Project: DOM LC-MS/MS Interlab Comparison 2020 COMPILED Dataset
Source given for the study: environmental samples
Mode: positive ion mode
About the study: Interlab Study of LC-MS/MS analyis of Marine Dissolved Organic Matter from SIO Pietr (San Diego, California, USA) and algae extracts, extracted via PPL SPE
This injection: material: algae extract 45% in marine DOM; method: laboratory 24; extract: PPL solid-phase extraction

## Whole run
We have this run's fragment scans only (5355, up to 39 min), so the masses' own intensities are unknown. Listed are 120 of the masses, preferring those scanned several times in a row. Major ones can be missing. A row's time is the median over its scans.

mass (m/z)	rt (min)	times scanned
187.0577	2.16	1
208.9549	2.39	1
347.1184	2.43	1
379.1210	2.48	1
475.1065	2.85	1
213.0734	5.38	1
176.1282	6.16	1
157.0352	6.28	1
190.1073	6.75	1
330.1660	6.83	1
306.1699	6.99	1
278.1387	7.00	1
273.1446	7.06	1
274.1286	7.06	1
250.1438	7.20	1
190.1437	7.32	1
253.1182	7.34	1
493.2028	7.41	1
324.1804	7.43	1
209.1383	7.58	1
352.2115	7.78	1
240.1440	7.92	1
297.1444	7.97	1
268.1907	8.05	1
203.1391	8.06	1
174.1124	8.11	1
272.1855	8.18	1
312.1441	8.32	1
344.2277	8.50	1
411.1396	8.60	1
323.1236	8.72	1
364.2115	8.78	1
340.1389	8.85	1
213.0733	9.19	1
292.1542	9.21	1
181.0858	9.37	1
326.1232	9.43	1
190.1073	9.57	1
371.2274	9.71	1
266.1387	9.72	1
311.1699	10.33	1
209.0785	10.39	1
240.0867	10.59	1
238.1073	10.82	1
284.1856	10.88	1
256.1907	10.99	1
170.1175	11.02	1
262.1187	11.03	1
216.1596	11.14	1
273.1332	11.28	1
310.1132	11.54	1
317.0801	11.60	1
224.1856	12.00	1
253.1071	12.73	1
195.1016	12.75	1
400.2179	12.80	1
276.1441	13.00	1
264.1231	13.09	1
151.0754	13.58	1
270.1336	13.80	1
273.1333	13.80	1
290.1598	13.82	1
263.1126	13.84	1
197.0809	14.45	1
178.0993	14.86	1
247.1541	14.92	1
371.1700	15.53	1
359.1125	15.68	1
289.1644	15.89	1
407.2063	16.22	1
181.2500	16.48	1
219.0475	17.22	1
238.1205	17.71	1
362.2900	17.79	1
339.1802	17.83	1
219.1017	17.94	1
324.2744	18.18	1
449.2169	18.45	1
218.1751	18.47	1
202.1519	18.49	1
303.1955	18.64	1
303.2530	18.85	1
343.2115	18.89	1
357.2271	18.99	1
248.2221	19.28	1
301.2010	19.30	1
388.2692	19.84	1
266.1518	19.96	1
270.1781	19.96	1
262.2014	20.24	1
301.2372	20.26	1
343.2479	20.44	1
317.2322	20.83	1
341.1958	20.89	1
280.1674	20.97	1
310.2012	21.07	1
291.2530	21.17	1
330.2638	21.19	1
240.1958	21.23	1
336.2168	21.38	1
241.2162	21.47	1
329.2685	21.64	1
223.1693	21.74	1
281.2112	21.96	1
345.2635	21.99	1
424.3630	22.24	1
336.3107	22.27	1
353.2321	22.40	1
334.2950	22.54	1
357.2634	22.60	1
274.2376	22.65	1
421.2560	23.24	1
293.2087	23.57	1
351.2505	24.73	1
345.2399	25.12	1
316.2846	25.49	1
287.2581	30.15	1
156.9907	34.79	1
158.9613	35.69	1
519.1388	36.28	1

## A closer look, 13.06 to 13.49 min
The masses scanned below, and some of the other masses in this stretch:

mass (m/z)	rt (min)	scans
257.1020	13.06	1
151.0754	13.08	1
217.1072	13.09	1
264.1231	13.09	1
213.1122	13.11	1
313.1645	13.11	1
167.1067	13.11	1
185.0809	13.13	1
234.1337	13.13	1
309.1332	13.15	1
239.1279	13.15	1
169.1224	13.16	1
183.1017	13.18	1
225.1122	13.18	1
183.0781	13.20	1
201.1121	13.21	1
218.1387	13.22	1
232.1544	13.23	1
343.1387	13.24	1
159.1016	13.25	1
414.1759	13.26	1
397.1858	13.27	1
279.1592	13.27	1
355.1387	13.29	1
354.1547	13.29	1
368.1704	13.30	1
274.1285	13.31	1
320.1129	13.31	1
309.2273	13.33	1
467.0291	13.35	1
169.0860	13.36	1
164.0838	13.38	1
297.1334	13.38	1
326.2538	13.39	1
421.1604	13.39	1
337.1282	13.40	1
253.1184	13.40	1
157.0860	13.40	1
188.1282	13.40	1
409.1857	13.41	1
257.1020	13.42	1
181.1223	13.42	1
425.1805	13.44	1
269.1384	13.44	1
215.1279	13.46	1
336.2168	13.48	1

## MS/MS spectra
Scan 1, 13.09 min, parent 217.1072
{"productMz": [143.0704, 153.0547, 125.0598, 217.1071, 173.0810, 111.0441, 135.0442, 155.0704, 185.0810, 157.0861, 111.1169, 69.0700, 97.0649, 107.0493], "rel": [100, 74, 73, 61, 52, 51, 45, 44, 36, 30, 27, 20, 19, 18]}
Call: Likely formula C10H16O5 ([M+H]+, ion C10H17O5+).
Peak formulas, by exact mass: 69.0700 = C5H9+ loss of C5H8O5; 97.0649 = C6H9O+ loss of C4H8O4; 107.0493 = C7H7O+; 111.0441 = C6H7O2+ loss of C4H10O3; 111.1169 = C8H15+ loss of C2H2O5; 125.0598 = C7H9O2+ loss of C3H8O3; 135.0442 = C8H7O2+; 143.0704 = C7H11O3+ loss of C3H6O2; 153.0547 = C8H9O3+; 155.0704 = C8H11O3+ loss of C2H6O2; 157.0861 = C8H13O3+ loss of C2H4O2; 173.0810 = C8H13O4+ loss of C2H4O; 185.0810 = C9H13O4+ loss of CH4O; 217.1071 = precursor

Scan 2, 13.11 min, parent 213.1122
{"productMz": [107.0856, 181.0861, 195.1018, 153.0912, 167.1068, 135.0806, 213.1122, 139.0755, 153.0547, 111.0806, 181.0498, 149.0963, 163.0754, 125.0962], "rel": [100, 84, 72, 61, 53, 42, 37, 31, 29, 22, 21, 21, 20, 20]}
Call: The ion is C11H17O4+.
Peak formulas, by exact mass: 107.0856 = C8H11+ loss of C3H6O4; 111.0806 = C7H11O+ loss of C4H6O3; 125.0962 = C8H13O+ loss of C3H4O3; 135.0806 = C9H11O+ loss of C2H6O3; 139.0755 = C8H11O2+ loss of C3H6O2; 149.0963 = C10H13O+ loss of CH2O2 + H2O; 153.0547 = C8H9O3+ loss of C3H8O; 153.0912 = C9H13O2+ loss of C2H4O2; 163.0754 = C10H11O2+; 167.1068 = C10H15O2+ loss of CH2O2; 181.0861 = C10H13O3+ loss of CH4O; 195.1018 = C11H15O3+ loss of H2O; 213.1122 = precursor

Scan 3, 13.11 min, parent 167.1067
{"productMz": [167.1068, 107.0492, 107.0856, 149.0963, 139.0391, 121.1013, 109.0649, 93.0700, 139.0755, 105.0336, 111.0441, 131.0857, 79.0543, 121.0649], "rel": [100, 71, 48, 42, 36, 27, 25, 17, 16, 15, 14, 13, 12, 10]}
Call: The ion is C10H15O2+.
Peak formulas, by exact mass: 79.0543 = C6H7+ loss of C4H8O2; 93.0700 = C7H9+ loss of C3H6O2; 105.0336 = C7H5O+; 107.0492 = C7H7O+ loss of C3H8O; 107.0856 = C8H11+ loss of C2H4O2; 109.0649 = C7H9O+ loss of C3H6O; 111.0441 = C6H7O2+ loss of C4H8; 121.0649 = C8H9O+ loss of C2H6O; 121.1013 = C9H13+ loss of CH2O2; 131.0857 = C10H11+ loss of 2 H2O; 139.0755 = C8H11O2+ loss of C2H4; 149.0963 = C10H13O+ loss of H2O; 167.1068 = precursor

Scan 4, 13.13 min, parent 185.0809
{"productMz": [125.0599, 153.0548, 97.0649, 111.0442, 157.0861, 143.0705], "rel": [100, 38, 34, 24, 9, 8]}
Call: The ion is C9H13O4+.
Peak formulas, by exact mass: 97.0649 = C6H9O+ loss of C3H4O3; 111.0442 = C6H7O2+ loss of C3H6O2; 125.0599 = C7H9O2+ loss of C2H4O2; 143.0705 = C7H11O3+ loss of C2H2O; 153.0548 = C8H9O3+ loss of CH4O; 157.0861 = C8H13O3+ loss of CO

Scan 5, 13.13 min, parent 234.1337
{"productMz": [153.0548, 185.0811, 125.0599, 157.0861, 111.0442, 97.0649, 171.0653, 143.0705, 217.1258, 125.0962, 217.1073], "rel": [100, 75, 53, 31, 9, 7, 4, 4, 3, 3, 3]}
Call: Likely formula C10H16O5 ([M+NH4]+, ion C10H20NO5+).
Peak formulas, by exact mass: 97.0649 = C6H9O+ loss of C4H11NO4; 111.0442 = C6H7O2+; 125.0599 = C7H9O2+; 153.0548 = C8H9O3+; 157.0861 = C8H13O3+ loss of C2H7NO2; 171.0653 = C8H11O4+; 185.0811 = C9H13O4+
Candidates for C10H16O5 [M+NH4]+, with the chance of each: dimethyl 3-acetylhexanedioate, COC(=O)CCC(CC(=O)OC)C(C)=O 0.07; dimethyl 4-oxooctanedioate, COC(=O)CCCC(=O)CCC(=O)OC 0.04; other 0.89

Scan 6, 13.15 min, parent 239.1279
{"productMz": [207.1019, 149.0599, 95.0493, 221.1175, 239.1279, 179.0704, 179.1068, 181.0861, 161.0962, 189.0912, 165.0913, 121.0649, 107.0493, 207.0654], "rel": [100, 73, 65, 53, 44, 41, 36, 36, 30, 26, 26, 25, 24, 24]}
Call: The ion is C13H19O4+.
Peak formulas, by exact mass: 95.0493 = C6H7O+ loss of C7H12O3; 107.0493 = C7H7O+ loss of C6H12O3; 121.0649 = C8H9O+ loss of C5H10O3; 149.0599 = C9H9O2+ loss of C4H10O2; 161.0962 = C11H13O+ loss of C2H6O3; 165.0913 = C10H13O2+ loss of C3H6O2; 179.0704 = C10H11O3+ loss of C3H8O; 179.1068 = C11H15O2+ loss of C2H4O2; 181.0861 = C10H13O3+ loss of C3H6O; 189.0912 = C12H13O2+; 207.1019 = C12H15O3+ loss of CH4O; 221.1175 = C13H17O3+ loss of H2O; 239.1279 = precursor

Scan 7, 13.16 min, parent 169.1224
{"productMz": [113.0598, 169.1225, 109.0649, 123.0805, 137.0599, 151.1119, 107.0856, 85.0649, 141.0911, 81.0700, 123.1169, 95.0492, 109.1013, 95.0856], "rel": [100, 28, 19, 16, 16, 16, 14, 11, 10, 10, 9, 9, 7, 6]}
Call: Likely formula C10H16O2 ([M+H]+, ion C10H17O2+).
Peak formulas, by exact mass: 81.0700 = C6H9+ loss of C4H8O2; 85.0649 = C5H9O+ loss of C5H8O; 95.0492 = C6H7O+ loss of C4H10O; 95.0856 = C7H11+ loss of C3H6O2; 107.0856 = C8H11+ loss of C2H6O2; 109.0649 = C7H9O+ loss of C3H8O; 109.1013 = C8H13+ loss of C2H4O2; 113.0598 = C6H9O2+ loss of C4H8; 123.0805 = C8H11O+ loss of C2H6O; 123.1169 = C9H15+ loss of CH2O2; 141.0911 = C8H13O2+ loss of C2H4; 151.1119 = C10H15O+ loss of H2O; 169.1225 = precursor

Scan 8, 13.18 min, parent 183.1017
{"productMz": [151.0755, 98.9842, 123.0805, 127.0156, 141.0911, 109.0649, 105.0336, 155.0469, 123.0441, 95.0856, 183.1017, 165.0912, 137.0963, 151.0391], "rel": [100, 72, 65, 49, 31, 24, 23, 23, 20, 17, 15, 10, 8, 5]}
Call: The ion is C10H15O3+.
Peak formulas, by exact mass: 95.0856 = C7H11+ loss of C3H4O3; 105.0336 = C7H5O+; 109.0649 = C7H9O+ loss of C3H6O2; 123.0441 = C7H7O2+ loss of C3H8O; 123.0805 = C8H11O+ loss of C2H4O2; 137.0963 = C9H13O+ loss of CH2O2; 141.0911 = C8H13O2+ loss of C2H2O; 151.0755 = C9H11O2+ loss of CH4O; 165.0912 = C10H13O2+ loss of H2O; 183.1017 = precursor

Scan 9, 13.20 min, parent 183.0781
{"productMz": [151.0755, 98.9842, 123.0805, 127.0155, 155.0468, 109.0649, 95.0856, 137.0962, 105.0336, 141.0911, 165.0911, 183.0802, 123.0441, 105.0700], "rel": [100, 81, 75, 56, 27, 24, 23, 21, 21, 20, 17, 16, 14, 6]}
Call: The ion is C6H16O4P+. Much of the strong signal is not assigned to this ion.

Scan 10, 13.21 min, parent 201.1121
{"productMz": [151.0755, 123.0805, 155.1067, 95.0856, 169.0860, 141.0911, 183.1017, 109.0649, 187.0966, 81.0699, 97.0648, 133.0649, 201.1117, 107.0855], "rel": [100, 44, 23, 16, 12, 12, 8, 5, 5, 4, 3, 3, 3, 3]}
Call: The ion is C10H17O4+.
Peak formulas, by exact mass: 95.0856 = C7H11+ loss of C3H6O4; 109.0649 = C7H9O+ loss of C3H8O3; 123.0805 = C8H11O+ loss of C2H6O3; 141.0911 = C8H13O2+ loss of C2H4O2; 151.0755 = C9H11O2+; 155.1067 = C9H15O2+ loss of CH2O2; 169.0860 = C9H13O3+ loss of CH4O; 183.1017 = C10H15O3+ loss of H2O; 187.0966 = C9H15O4+ loss of CH2; 201.1117 = precursor

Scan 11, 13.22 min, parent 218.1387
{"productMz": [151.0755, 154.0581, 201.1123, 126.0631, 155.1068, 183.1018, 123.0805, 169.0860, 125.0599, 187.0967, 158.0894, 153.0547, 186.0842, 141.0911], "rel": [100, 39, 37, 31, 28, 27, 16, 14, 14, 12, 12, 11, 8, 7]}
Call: Likely formula C10H16O4 ([M+NH4]+, ion C10H20NO4+).
Peak formulas, by exact mass: 123.0805 = C8H11O+; 125.0599 = C7H9O2+; 141.0911 = C8H13O2+ loss of C2H7NO2; 151.0755 = C9H11O2+; 155.1068 = C9H15O2+ loss of CH5NO2; 169.0860 = C9H13O3+; 183.1018 = C10H15O3+ loss of H2O + NH3; 187.0967 = C9H15O4+ loss of CH5N; 201.1123 = C10H17O4+ loss of NH3

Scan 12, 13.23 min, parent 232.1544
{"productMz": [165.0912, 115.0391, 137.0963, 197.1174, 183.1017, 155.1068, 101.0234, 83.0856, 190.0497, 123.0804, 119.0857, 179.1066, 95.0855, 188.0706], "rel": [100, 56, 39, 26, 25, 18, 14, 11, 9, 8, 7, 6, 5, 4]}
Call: Likely formula C11H18O4 ([M+NH4]+, ion C11H22NO4+).
Peak formulas, by exact mass: 83.0856 = C6H11+ loss of C5H11NO4; 95.0855 = C7H11+ loss of C4H11NO4; 101.0234 = C4H5O3+ loss of C7H17NO; 115.0391 = C5H7O3+ loss of C6H15NO; 119.0857 = C9H11+; 123.0804 = C8H11O+; 137.0963 = C9H13O+; 155.1068 = C9H15O2+ loss of C2H7NO2; 165.0912 = C10H13O2+; 179.1066 = C11H15O2+ loss of 2 H2O + NH3; 183.1017 = C10H15O3+; 197.1174 = C11H17O3+ loss of H2O + NH3

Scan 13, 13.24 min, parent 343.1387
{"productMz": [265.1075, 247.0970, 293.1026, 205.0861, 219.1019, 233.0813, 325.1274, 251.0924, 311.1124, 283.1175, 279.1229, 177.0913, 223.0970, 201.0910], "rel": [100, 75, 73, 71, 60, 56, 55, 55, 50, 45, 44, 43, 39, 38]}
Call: Likely formula C16H22O8 ([M+H]+, ion C16H23O8+).
Peak formulas, by exact mass: 177.0913 = C11H13O2+ loss of C5H10O6; 201.0910 = C13H13O2+; 205.0861 = C12H13O3+ loss of C4H10O5; 219.1019 = C13H15O3+ loss of C3H8O5; 223.0970 = C12H15O4+ loss of C4H8O4; 233.0813 = C13H13O4+; 247.0970 = C14H15O4+; 251.0924 = C13H15O5+ loss of C3H8O3; 265.1075 = C14H17O5+ loss of C2H6O3; 279.1229 = C15H19O5+ loss of CH2O2 + H2O; 283.1175 = C14H19O6+ loss of C2H4O2; 293.1026 = C15H17O6+; 311.1124 = C15H19O7+ loss of CH4O

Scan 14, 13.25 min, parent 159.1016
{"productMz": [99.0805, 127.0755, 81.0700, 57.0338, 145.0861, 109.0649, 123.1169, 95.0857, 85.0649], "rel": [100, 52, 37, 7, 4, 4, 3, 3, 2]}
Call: Likely formula C8H14O3 ([M+H]+, ion C8H15O3+).
Peak formulas, by exact mass: 57.0338 = C3H5O+ loss of C5H10O2; 81.0700 = C6H9+ loss of C2H6O3; 99.0805 = C6H11O+ loss of C2H4O2; 127.0755 = C7H11O2+ loss of CH4O; 145.0861 = C7H13O3+ loss of CH2

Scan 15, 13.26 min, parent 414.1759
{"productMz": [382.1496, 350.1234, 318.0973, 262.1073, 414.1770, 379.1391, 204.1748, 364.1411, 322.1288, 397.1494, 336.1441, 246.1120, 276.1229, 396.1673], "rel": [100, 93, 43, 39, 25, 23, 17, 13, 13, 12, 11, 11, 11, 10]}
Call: Best ion formula, uncertain: C19H28NO9+.
Peak formulas, by exact mass: 204.1748 = C14H22N+; 246.1120 = C14H16NO3+ loss of C5H12O6; 262.1073 = C14H16NO4+ loss of C5H12O5; 276.1229 = C15H18NO4+ loss of C4H10O5; 318.0973 = C16H16NO6+; 322.1288 = C16H20NO6+ loss of C3H8O3; 336.1441 = C17H22NO6+ loss of C2H6O3; 350.1234 = C17H20NO7+; 379.1391 = C19H23O8+ loss of H2O + NH3; 382.1496 = C18H24NO8+ loss of CH4O; 397.1494 = C19H25O9+ loss of NH3; 414.1770 = precursor

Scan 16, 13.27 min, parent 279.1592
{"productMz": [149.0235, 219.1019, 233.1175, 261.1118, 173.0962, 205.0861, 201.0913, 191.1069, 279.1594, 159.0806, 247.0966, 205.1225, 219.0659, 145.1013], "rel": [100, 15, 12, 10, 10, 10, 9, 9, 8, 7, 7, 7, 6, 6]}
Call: Likely formula C16H22O4 ([M+H]+, ion C16H23O4+). Class: Benzene and substituted derivatives.
Peak formulas, by exact mass: 145.1013 = C11H13+ loss of C5H10O4; 149.0235 = C8H5O3+ loss of C8H18O; 159.0806 = C11H11O+ loss of C5H12O3; 173.0962 = C12H13O+ loss of C4H10O3; 191.1069 = C12H15O2+ loss of C4H8O2; 201.0913 = C13H13O2+; 205.0861 = C12H13O3+ loss of C4H10O; 205.1225 = C13H17O2+ loss of C3H6O2; 219.1019 = C13H15O3+ loss of C3H8O; 233.1175 = C14H17O3+ loss of C2H6O; 279.1594 = precursor

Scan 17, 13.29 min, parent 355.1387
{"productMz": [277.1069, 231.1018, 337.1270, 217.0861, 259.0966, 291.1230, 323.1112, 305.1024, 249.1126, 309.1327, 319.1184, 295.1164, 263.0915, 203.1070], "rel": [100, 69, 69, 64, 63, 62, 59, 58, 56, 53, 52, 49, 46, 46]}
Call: Likely formula C17H22O8 ([M+H]+, ion C17H23O8+).
Peak formulas, by exact mass: 203.1070 = C13H15O2+ loss of C4H8O6; 217.0861 = C13H13O3+ loss of C4H10O5; 231.1018 = C14H15O3+ loss of C3H8O5; 249.1126 = C14H17O4+ loss of C3H6O4; 259.0966 = C15H15O4+; 263.0915 = C14H15O5+ loss of C3H8O3; 277.1069 = C15H17O5+ loss of C2H6O3; 291.1230 = C16H19O5+ loss of CH2O2 + H2O; 305.1024 = C16H17O6+; 309.1327 = C16H21O6+ loss of CH2O2; 319.1184 = C17H19O6+ loss of 2 H2O

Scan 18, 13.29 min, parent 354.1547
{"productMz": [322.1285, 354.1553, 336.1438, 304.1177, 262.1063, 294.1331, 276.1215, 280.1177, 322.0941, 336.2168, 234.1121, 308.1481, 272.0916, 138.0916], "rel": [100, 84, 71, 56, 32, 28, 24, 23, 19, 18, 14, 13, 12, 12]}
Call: Likely formula C17H23NO7 ([M+H]+, ion C17H24NO7+).
Peak formulas, by exact mass: 138.0916 = C8H12NO+; 234.1121 = C13H16NO3+ loss of C4H8O4; 272.0916 = C15H14NO4+; 280.1177 = C14H18NO5+ loss of C3H6O2; 294.1331 = C15H20NO5+ loss of C2H4O2; 304.1177 = C16H18NO5+; 322.1285 = C16H20NO6+ loss of CH4O; 336.1438 = C17H22NO6+ loss of H2O; 354.1553 = precursor

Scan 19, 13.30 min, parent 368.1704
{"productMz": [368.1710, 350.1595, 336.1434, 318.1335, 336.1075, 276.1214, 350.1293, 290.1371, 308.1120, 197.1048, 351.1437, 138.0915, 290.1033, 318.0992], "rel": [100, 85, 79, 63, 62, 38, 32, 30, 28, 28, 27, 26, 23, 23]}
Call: Best ion formula, uncertain: C18H26NO7+.
Peak formulas, by exact mass: 138.0915 = C8H12NO+; 197.1048 = C10H15NO3+•; 290.1033 = C15H16NO5+; 318.1335 = C17H20NO5+; 336.1434 = C17H22NO6+ loss of CH4O; 350.1595 = C18H24NO6+ loss of H2O; 351.1437 = C18H23O7+ loss of NH3; 368.1710 = precursor

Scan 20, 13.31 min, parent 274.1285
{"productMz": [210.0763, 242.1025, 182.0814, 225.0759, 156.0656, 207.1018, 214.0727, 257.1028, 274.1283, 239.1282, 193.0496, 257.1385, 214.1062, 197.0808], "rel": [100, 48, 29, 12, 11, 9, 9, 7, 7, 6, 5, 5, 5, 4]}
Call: The ion is C12H20NO6+.
Peak formulas, by exact mass: 156.0656 = C7H10NO3+ loss of C5H10O3; 182.0814 = C9H12NO3+ loss of C3H8O3; 193.0496 = C10H9O4+; 197.0808 = C10H13O4+ loss of C2H7NO2; 210.0763 = C10H12NO4+; 225.0759 = C11H13O5+; 242.1025 = C11H16NO5+ loss of CH4O; 257.1028 = C12H17O6+ loss of NH3; 274.1283 = precursor

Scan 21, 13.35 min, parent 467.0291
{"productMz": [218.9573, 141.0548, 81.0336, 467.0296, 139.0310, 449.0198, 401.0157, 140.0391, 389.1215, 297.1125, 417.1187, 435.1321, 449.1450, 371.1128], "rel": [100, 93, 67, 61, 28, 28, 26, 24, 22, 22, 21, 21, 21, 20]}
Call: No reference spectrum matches. Formula: undetermined. Neutral losses: H2O to 449.0198. Small ions: 141.0548 C7H9O3+, 81.0336 C5H5O+.

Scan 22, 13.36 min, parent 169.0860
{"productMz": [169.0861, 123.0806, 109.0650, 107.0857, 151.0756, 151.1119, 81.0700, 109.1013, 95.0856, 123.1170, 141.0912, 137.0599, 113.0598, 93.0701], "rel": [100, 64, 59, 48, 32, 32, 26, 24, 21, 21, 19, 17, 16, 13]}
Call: The ion is C9H13O3+.
Peak formulas, by exact mass: 81.0700 = C6H9+ loss of C3H4O3; 93.0701 = C7H9+ loss of C2H4O3; 95.0856 = C7H11+ loss of C2H2O3; 107.0857 = C8H11+ loss of CH2O3; 109.0650 = C7H9O+ loss of C2H4O2; 113.0598 = C6H9O2+ loss of C3H4O; 123.0806 = C8H11O+ loss of CH2O2; 137.0599 = C8H9O2+ loss of CH4O; 141.0912 = C8H13O2+ loss of CO; 151.0756 = C9H11O2+ loss of H2O; 169.0861 = precursor
Candidates for C9H12O3 [M+H]+, with the chance of each: 3-methyl-2-(3-oxobutyl)-2H-furan-5-one, CC(=O)CCC1OC(=O)C=C1C 0.09; Epoxyoxophorone, CC1(C)CC(=O)C2OC2(C)C1=O 0.04; 2-(3-oxobutyl)cyclopentane-1,3-dione, CC(=O)CCC1C(=O)CCC1=O 0.03; CC(=O)CCC1=C(C)COC1=O (in silico) 0.03; other 0.81

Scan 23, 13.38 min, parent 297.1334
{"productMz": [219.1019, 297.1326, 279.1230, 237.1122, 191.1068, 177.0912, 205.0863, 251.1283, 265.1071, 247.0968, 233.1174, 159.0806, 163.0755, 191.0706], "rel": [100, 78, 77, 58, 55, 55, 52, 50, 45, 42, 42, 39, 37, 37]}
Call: Likely formula C15H20O6 ([M+H]+, ion C15H21O6+).
Peak formulas, by exact mass: 159.0806 = C11H11O+ loss of C4H10O5; 163.0755 = C10H11O2+ loss of C5H10O4; 177.0912 = C11H13O2+ loss of C4H8O4; 191.0706 = C11H11O3+ loss of C4H10O3; 191.1068 = C12H15O2+ loss of C3H6O4; 205.0863 = C12H13O3+ loss of C3H8O3; 219.1019 = C13H15O3+ loss of C2H6O3; 233.1174 = C14H17O3+ loss of CH2O2 + H2O; 237.1122 = C13H17O4+ loss of C2H4O2; 247.0968 = C14H15O4+; 251.1283 = C14H19O4+ loss of CH2O2; 265.1071 = C14H17O5+ loss of CH4O; 279.1230 = C15H19O5+ loss of H2O; 297.1326 = precursor

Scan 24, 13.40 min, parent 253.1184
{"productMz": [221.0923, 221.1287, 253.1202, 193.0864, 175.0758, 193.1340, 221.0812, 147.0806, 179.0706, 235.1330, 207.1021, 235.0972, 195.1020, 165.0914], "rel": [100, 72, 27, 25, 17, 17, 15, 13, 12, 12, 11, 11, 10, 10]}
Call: Likely formula C12H16N2O4 ([M+H]+, ion C12H17N2O4+).
Peak formulas, by exact mass: 147.0806 = C10H11O+ loss of C2H6N2O3; 165.0914 = C10H13O2+ loss of C2H4N2O2; 175.0758 = C11H11O2+ loss of CH6N2O2; 179.0706 = C10H11O3+ loss of C2H6N2O; 193.0864 = C11H13O3+ loss of CH4N2O; 195.1020 = C11H15O3+ loss of CH2N2O; 221.0923 = C11H13N2O3+ loss of CH4O; 253.1202 = precursor
Candidates for C12H16N2O4 [M+H]+, with the chance of each: COC(=O)CCc1cnc(CCC(=O)OC)nc1 0.05; methyl 3-[5-(3-methoxy-3-oxopropyl)pyrazin-2-yl]propanoate, COC(=O)CCc1cnc(CCC(=O)OC)cn1 0.05; other 0.90

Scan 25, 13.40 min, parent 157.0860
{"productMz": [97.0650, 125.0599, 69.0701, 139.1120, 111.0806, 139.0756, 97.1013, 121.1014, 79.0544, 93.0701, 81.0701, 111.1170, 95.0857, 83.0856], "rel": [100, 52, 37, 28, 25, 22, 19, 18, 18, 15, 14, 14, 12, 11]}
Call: The ion is C8H13O3+.
Peak formulas, by exact mass: 69.0701 = C5H9+ loss of C3H4O3; 79.0544 = C6H7+ loss of C2H6O3; 81.0701 = C6H9+ loss of C2H4O3; 83.0856 = C6H11+ loss of C2H2O3; 93.0701 = C7H9+ loss of CH2O2 + H2O; 95.0857 = C7H11+ loss of CH2O3; 97.0650 = C6H9O+ loss of C2H4O2; 111.0806 = C7H11O+ loss of CH2O2; 125.0599 = C7H9O2+ loss of CH4O; 139.0756 = C8H11O2+ loss of H2O

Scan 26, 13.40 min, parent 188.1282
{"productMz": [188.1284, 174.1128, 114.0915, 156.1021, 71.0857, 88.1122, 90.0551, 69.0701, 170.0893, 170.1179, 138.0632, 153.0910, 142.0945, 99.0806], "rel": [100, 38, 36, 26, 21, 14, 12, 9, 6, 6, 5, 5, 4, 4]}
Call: Likely formula C9H17NO3 ([M+H]+, ion C9H18NO3+).
Peak formulas, by exact mass: 69.0701 = C5H9+ loss of C4H9NO3; 71.0857 = C5H11+ loss of C4H7NO3; 88.1122 = C5H14N+ loss of C4H4O3; 90.0551 = C3H8NO2+ loss of C6H10O; 99.0806 = C6H11O+ loss of C3H7NO2; 114.0915 = C6H12NO+ loss of C3H6O2; 153.0910 = C9H13O2+ loss of H2O + NH3; 156.1021 = C8H14NO2+ loss of CH4O; 170.1179 = C9H16NO2+ loss of H2O; 174.1128 = C8H16NO3+ loss of CH2; 188.1284 = precursor

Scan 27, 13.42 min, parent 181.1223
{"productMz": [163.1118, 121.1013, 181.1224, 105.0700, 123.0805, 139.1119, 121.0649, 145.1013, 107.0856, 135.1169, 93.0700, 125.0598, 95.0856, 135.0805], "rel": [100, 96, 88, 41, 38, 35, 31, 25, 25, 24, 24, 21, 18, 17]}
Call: The ion is C11H17O2+.
Peak formulas, by exact mass: 93.0700 = C7H9+ loss of C4H8O2; 95.0856 = C7H11+ loss of C4H6O2; 105.0700 = C8H9+ loss of C3H8O2; 107.0856 = C8H11+ loss of C3H6O2; 121.0649 = C8H9O+ loss of C3H8O; 121.1013 = C9H13+ loss of C2H4O2; 123.0805 = C8H11O+ loss of C3H6O; 125.0598 = C7H9O2+ loss of C4H8; 135.0805 = C9H11O+ loss of C2H6O; 135.1169 = C10H15+ loss of CH2O2; 139.1119 = C9H15O+ loss of C2H2O; 145.1013 = C11H13+ loss of 2 H2O; 163.1118 = C11H15O+ loss of H2O; 181.1224 = precursor

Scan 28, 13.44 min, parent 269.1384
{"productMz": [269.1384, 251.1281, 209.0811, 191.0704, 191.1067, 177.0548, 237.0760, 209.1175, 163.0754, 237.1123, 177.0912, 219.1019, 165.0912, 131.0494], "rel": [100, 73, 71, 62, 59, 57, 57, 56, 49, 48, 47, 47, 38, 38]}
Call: The ion is C14H21O5+.
Peak formulas, by exact mass: 131.0494 = C9H7O+; 163.0754 = C10H11O2+ loss of C4H10O3; 165.0912 = C10H13O2+ loss of C4H8O3; 177.0912 = C11H13O2+ loss of C3H8O3; 191.0704 = C11H11O3+; 191.1067 = C12H15O2+ loss of C2H6O3; 209.0811 = C11H13O4+ loss of C3H8O; 209.1175 = C12H17O3+ loss of C2H4O2; 219.1019 = C13H15O3+; 237.1123 = C13H17O4+ loss of CH4O; 251.1281 = C14H19O4+ loss of H2O; 269.1384 = precursor

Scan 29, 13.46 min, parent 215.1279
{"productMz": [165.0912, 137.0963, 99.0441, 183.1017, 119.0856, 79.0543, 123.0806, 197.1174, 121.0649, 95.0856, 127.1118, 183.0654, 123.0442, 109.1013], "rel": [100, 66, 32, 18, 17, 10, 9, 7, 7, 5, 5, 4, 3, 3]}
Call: The ion is C11H19O4+.
Peak formulas, by exact mass: 79.0543 = C6H7+ loss of C5H12O4; 95.0856 = C7H11+ loss of C4H8O4; 99.0441 = C5H7O2+ loss of C6H12O2; 119.0856 = C9H11+; 121.0649 = C8H9O+; 123.0806 = C8H11O+ loss of C3H8O3; 127.1118 = C8H15O+ loss of C3H4O3; 137.0963 = C9H13O+ loss of C2H6O3; 165.0912 = C10H13O2+; 183.1017 = C10H15O3+ loss of CH4O; 197.1174 = C11H17O3+ loss of H2O

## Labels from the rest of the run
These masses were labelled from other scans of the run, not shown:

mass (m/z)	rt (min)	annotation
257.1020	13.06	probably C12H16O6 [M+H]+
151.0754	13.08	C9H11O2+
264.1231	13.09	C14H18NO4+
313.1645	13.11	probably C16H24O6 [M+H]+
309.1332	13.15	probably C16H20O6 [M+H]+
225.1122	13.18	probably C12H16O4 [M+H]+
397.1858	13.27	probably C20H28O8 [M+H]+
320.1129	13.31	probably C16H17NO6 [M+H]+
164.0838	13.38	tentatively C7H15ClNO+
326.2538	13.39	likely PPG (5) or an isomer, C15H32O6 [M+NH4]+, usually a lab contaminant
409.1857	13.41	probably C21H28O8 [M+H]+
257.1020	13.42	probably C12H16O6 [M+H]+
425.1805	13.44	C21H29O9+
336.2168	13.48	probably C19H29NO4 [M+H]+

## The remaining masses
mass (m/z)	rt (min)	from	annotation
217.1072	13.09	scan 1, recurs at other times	probably C10H16O5 [M+H]+ (perhaps background, or a peak's tail)
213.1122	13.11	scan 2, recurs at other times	C11H17O4+ (perhaps background, or a peak's tail)
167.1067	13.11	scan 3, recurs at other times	C10H15O2+ (perhaps background, or a peak's tail)
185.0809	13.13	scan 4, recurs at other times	C9H13O4+ (perhaps background, or a peak's tail)
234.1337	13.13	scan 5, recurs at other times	probably C10H16O5 [M+NH4]+ (perhaps background, or a peak's tail)
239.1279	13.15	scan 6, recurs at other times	C13H19O4+ (perhaps background, or a peak's tail)
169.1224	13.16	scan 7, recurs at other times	probably C10H16O2 [M+H]+ (perhaps background, or a peak's tail)
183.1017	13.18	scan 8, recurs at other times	C10H15O3+ (perhaps background, or a peak's tail)
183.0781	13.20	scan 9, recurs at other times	probably C6H16O4P+ (the spectrum may be mixed) (perhaps background, or a peak's tail)
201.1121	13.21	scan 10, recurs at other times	C10H17O4+ (perhaps background, or a peak's tail)
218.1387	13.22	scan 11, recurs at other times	probably C10H16O4 [M+NH4]+ (perhaps background, or a peak's tail)
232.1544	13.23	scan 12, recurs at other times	probably C11H18O4 [M+NH4]+ (perhaps background, or a peak's tail)
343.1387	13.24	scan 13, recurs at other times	probably C16H22O8 [M+H]+ (perhaps background, or a peak's tail)
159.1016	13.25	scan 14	probably C8H14O3 [M+H]+
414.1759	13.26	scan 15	tentatively C19H28NO9+
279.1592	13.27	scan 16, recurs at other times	probably C16H22O4 [M+H]+ (perhaps background, or a peak's tail)
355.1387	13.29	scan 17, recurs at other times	probably C17H22O8 [M+H]+ (perhaps background, or a peak's tail)
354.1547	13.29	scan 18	probably C17H23NO7 [M+H]+
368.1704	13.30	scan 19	tentatively C18H26NO7+
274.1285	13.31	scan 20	C12H20NO6+
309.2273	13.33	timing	probably [M+H]+ of the molecule that gives 326.2538 (likely PPG (5) or an isomer), usually a lab contaminant
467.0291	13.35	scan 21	unknown
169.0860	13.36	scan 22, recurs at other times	C9H13O3+ (perhaps background, or a peak's tail)
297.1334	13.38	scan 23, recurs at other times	probably C15H20O6 [M+H]+ (perhaps background, or a peak's tail)
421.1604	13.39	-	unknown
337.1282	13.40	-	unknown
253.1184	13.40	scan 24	probably C12H16N2O4 [M+H]+
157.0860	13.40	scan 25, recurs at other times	C8H13O3+ (perhaps background, or a peak's tail)
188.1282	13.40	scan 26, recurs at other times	probably C9H17NO3 [M+H]+ (perhaps background, or a peak's tail)
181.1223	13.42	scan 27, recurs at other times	C11H17O2+ (perhaps background, or a peak's tail)
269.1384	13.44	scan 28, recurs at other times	C14H21O5+ (perhaps background, or a peak's tail)
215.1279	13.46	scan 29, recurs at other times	C11H19O4+ (perhaps background, or a peak's tail)

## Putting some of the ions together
- At 13.39 min, 2 masses probably come from one molecule, likely PPG (5) or an isomer (C15H32O6), usually a lab contaminant: 326.2538 [M+NH4]+ and 309.2273 [M+H]+.